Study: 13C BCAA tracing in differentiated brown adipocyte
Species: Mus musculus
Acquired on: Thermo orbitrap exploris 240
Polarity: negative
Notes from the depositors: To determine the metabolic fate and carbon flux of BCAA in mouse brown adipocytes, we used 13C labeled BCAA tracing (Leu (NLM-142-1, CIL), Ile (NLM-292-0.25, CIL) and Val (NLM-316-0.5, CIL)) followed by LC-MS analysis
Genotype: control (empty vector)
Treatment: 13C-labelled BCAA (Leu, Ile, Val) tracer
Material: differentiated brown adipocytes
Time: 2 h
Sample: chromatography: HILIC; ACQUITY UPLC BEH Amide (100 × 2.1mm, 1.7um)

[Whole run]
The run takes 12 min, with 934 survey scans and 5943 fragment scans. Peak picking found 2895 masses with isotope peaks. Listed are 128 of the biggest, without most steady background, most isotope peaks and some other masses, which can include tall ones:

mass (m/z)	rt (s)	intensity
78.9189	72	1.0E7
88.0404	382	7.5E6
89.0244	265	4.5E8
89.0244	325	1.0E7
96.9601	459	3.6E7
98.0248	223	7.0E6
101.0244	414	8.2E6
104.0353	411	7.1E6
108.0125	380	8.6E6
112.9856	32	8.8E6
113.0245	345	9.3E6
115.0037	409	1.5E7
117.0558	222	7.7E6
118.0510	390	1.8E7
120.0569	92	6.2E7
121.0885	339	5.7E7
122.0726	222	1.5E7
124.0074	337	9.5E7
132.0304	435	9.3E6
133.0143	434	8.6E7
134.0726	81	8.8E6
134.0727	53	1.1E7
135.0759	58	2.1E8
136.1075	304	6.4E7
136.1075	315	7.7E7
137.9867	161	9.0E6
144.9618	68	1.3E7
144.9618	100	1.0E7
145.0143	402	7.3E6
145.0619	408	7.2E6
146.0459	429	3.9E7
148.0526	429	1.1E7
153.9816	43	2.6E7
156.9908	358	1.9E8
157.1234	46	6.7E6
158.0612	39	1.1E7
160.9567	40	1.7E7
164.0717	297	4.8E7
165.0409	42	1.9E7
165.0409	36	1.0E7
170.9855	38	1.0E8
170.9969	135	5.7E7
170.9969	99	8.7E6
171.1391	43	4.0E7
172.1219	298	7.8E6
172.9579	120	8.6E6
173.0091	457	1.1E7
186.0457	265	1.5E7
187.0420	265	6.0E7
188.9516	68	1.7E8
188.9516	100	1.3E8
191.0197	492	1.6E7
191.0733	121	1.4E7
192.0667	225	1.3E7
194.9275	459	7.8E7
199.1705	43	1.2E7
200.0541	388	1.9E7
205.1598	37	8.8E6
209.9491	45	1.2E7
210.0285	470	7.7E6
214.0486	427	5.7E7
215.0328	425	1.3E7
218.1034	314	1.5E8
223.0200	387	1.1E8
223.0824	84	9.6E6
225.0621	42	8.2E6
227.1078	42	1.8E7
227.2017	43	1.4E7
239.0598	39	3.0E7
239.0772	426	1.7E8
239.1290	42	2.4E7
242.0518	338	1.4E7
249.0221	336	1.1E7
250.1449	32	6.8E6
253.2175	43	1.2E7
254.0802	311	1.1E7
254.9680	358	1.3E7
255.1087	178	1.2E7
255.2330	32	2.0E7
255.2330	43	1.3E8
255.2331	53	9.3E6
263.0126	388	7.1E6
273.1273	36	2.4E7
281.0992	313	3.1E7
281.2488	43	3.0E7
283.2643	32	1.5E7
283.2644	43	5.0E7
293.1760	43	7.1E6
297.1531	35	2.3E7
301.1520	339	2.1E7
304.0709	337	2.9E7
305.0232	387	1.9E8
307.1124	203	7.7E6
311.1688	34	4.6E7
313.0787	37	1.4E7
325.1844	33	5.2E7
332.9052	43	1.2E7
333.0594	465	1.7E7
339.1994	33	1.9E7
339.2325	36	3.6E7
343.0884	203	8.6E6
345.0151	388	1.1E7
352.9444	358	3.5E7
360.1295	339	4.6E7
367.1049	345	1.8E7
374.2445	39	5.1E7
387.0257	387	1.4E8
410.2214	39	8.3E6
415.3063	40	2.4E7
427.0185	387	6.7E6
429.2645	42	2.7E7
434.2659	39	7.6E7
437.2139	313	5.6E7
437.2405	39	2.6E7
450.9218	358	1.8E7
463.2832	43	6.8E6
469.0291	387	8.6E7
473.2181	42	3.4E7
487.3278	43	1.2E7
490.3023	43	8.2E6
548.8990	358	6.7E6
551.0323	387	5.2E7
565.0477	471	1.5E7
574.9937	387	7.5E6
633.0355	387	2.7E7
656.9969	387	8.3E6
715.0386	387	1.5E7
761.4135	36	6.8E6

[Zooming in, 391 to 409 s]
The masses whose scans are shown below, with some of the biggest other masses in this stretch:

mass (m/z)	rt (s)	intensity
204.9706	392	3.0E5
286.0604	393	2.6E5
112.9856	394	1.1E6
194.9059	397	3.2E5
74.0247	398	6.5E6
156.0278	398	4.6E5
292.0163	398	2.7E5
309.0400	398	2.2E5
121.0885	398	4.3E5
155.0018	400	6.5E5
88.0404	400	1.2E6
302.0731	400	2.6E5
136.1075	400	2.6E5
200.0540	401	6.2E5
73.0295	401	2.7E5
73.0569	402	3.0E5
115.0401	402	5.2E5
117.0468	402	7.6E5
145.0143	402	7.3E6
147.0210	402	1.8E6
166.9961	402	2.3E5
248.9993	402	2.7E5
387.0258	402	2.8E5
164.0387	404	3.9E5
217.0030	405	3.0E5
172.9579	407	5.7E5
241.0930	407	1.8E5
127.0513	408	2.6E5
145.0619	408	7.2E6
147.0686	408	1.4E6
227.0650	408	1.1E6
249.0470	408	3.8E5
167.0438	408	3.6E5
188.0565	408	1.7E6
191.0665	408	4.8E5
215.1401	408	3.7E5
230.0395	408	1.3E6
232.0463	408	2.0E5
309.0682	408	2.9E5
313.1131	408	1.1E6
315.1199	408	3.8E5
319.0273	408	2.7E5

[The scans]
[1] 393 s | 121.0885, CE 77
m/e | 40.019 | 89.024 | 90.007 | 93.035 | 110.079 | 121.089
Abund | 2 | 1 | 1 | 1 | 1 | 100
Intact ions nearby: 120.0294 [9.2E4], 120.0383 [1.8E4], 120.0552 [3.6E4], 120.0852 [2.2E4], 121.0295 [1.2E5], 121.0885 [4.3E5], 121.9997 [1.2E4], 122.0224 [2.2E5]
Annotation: Formula: undetermined. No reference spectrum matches.

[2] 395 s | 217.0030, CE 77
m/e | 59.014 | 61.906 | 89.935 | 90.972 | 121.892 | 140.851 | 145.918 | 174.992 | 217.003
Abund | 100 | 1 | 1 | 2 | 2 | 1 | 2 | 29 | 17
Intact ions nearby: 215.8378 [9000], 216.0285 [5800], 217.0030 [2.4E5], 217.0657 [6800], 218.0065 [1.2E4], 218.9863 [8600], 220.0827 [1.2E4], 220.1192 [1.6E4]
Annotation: Mass differences fit C2H2O to 174.992. Low-mass fragments fit 59.014 C2H3O2-. Ranked ion formulas (unconfirmed): C4H11O6P2-, score 0.12. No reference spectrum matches.

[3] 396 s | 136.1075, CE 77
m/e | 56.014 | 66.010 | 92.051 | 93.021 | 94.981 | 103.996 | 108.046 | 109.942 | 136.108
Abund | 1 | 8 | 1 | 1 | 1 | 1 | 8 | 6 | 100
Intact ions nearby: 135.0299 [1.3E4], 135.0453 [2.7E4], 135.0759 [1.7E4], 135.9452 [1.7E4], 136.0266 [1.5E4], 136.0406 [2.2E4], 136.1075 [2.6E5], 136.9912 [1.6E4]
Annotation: Formula: undetermined. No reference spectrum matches.

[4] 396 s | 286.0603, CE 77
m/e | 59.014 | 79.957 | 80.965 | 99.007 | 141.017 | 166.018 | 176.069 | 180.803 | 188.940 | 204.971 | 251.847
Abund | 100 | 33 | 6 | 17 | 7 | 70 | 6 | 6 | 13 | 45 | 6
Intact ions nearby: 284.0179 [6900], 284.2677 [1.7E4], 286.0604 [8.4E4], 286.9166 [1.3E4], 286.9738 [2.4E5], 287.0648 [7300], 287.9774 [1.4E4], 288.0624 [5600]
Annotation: Best ion formula, uncertain: C8H16NO8S-.
Assigned peaks:
m/z 59.014 C2H3O2-
m/z 80.965 HO3S-
m/z 166.018 C4H8NO4S-

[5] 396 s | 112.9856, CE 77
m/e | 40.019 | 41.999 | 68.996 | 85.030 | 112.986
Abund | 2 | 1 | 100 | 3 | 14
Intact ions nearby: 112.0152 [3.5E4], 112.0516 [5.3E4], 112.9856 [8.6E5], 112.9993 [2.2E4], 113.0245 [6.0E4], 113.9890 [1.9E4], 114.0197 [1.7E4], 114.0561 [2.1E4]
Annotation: [M-H]- of C2HF3O2, probably Trifluoroacetic acid, O=C(O)C(F)(F)F. Likely class: Carboxylic acids and derivatives.
Assigned peaks:
m/z 68.996 CF3- loss of CO2
m/z 112.986 precursor
Possible structures for C2HF3O2 [M-H]- (probability):
Trifluoroacetic acid, O=C(O)C(F)(F)F 0.82
something else 0.18

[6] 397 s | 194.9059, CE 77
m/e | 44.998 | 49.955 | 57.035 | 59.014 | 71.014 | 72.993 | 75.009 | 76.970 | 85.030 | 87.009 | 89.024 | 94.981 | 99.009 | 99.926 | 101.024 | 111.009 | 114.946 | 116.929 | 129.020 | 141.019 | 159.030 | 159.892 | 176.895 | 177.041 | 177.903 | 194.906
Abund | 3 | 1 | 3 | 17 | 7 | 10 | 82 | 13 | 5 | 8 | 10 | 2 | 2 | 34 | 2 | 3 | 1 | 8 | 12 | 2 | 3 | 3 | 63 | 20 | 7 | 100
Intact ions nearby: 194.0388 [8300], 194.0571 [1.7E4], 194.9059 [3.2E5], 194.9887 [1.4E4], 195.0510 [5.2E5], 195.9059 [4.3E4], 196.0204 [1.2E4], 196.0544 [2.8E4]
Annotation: Likely inorganic or metal-containing ion. A better scan would help confirm this. The spectrum may be mixed.

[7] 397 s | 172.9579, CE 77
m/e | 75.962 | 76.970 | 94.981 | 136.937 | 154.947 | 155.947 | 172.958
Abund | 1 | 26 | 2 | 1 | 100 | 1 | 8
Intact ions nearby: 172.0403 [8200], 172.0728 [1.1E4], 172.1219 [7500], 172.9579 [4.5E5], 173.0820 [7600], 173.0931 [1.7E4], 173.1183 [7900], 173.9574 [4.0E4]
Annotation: Likely inorganic or metal-containing ion. A better scan would help confirm this.

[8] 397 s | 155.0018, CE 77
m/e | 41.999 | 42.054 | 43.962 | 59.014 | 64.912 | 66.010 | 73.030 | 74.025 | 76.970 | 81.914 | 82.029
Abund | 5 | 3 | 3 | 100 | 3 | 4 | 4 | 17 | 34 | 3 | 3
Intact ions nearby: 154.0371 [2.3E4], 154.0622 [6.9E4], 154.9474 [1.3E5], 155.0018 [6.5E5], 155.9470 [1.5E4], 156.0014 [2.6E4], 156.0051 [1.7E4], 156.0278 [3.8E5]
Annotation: Ranked ion formulas (unconfirmed): C3H7O5S-, score 0.75. If right, neutral C3H8O5S, [M-H]-. Under C3H7O5S-: fragments: 76.970 CHO2S-, 59.014 C2H3O2-. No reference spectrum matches.

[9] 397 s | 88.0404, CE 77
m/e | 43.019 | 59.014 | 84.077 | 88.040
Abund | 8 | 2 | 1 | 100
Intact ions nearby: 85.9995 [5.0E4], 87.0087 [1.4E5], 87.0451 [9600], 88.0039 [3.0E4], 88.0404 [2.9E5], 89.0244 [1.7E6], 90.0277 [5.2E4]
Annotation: Ion C3H6NO2-, likely [M-H]- of C3H7NO2; structure open.
Assigned peaks:
m/z 43.019 C2H3O- loss of CH3NO
m/z 59.014 C2H3O2- loss of CH3N
m/z 88.040 precursor
Possible structures for C3H7NO2 [M-H]- (probability):
beta-Alanine, NCCC(=O)O 0.11
something else 0.89

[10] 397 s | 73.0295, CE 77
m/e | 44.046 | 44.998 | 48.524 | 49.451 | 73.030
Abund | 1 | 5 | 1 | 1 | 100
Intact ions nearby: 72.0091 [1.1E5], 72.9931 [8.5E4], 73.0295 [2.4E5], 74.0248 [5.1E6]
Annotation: The ion is C3H5O2-. A better scan would help confirm this.
Assigned peaks:
m/z 44.998 CHO2- loss of C2H4
m/z 73.030 precursor
Possible structures for C3H6O2 [M-H]- (probability):
propionate, CCC(=O)O 0.09
Hydroxyacetone, CC(=O)CO 0.05
Methyl acetate, COC(C)=O 0.03
something else 0.83

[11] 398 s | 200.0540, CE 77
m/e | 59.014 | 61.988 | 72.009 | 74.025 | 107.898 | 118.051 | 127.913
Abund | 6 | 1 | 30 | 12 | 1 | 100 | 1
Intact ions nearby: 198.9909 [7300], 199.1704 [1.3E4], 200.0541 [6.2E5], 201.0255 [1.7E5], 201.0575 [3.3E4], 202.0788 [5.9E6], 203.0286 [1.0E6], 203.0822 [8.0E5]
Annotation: Low-mass fragments fit 118.051 C4H8NO3-, 74.025 C2H4NO2-, 72.009 C2H2NO2-, 59.014 C2H3O2-. Formula: undetermined. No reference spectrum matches.

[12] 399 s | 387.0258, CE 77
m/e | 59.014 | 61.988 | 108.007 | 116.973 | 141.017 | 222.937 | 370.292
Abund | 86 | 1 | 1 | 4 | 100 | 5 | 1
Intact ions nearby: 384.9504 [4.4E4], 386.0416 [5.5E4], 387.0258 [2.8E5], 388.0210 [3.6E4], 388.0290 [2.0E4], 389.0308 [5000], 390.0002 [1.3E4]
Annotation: Reads as salt cluster ion (C10H15O10Na4-).

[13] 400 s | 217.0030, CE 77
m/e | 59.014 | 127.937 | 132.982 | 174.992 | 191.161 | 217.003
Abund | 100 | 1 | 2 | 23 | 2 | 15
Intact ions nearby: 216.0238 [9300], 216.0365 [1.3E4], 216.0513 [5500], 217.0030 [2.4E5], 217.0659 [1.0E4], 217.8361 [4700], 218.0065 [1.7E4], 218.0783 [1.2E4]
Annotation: Mass differences fit C2H2O to 174.992. Low-mass fragments fit 59.014 C2H3O2-. Formula: undetermined. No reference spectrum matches.

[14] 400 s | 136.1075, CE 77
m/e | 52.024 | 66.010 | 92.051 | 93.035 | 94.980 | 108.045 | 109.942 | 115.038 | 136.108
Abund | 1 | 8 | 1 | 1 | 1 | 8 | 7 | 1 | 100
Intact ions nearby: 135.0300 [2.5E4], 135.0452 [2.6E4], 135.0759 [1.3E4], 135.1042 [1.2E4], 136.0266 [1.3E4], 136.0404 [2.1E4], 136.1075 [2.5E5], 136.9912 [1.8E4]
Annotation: Formula: undetermined. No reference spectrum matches.

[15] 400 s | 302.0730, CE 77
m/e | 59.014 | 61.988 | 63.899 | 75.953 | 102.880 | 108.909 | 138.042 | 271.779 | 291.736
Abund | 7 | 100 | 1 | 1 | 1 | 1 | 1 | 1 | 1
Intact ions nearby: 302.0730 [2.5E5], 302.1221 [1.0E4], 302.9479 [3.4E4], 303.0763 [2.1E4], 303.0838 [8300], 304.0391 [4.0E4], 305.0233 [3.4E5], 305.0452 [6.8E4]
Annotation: Low-mass fragments fit 59.014 C2H3O2-. Ranked ion formulas (unconfirmed): C8H16NO11-, score 0.84. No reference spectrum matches.

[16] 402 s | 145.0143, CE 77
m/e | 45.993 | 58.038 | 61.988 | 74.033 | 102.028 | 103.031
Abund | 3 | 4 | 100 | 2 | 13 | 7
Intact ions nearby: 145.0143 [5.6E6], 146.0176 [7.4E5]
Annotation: The ion is C5H5O5-. Much of the strong signal is not assigned to this ion.

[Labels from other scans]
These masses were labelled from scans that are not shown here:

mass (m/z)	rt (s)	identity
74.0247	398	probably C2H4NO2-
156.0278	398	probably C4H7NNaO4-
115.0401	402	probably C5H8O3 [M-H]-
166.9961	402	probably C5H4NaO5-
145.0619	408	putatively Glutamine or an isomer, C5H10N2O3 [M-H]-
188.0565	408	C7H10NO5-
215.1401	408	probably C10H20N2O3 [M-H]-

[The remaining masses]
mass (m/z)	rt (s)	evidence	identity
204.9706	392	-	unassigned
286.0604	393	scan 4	tentatively C8H16NO8S-
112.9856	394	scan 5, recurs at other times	likely Trifluoroacetic acid, C2HF3O2 [M-H]-, usually a lab contaminant (perhaps background, or a peak's tail)
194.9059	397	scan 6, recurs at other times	probably an inorganic or metal-containing ion (perhaps background, or a peak's tail)
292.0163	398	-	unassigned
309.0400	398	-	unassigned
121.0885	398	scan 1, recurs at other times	unassigned (perhaps background, or a peak's tail)
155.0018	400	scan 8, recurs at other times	unassigned (perhaps background, or a peak's tail)
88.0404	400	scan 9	probably C3H7NO2 [M-H]-
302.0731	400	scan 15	unassigned
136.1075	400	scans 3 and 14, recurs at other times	unassigned (perhaps background, or a peak's tail)
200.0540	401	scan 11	unassigned
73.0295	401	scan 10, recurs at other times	probably C3H5O2- (perhaps background, or a peak's tail)
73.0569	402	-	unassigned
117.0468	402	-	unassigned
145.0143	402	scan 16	probably C5H5O5- (the spectrum may be mixed)
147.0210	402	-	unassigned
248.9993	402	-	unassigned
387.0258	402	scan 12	probably a salt cluster ion
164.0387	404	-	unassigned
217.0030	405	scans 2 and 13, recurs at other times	unassigned (perhaps background, or a peak's tail)
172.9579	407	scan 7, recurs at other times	probably an inorganic or metal-containing ion (perhaps background, or a peak's tail)
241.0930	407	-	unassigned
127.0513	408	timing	probably [M-H-H2O]- of the molecule that gives 145.0619 (putatively Glutamine or an isomer)
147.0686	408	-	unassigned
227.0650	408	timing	probably [M-H+CH3COONa]- of the molecule that gives 145.0619 (putatively Glutamine or an isomer)
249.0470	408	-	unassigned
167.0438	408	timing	probably [M+Na-2H]- of the molecule that gives 145.0619 (putatively Glutamine or an isomer)
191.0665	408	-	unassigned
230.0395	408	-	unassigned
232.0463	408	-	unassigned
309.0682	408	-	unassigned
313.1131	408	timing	probably [2M+Na-2H]- of the molecule that gives 145.0619 (putatively Glutamine or an isomer)
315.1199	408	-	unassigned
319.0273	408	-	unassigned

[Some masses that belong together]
- At 408 s, 5 masses probably come from one molecule, putatively Glutamine or an isomer (C5H10N2O3): 145.0619 [M-H]-, 167.0438 [M+Na-2H]-, 227.0650 [M-H+CH3COONa]-, 127.0513 [M-H-H2O]- and 313.1131 [2M+Na-2H]-.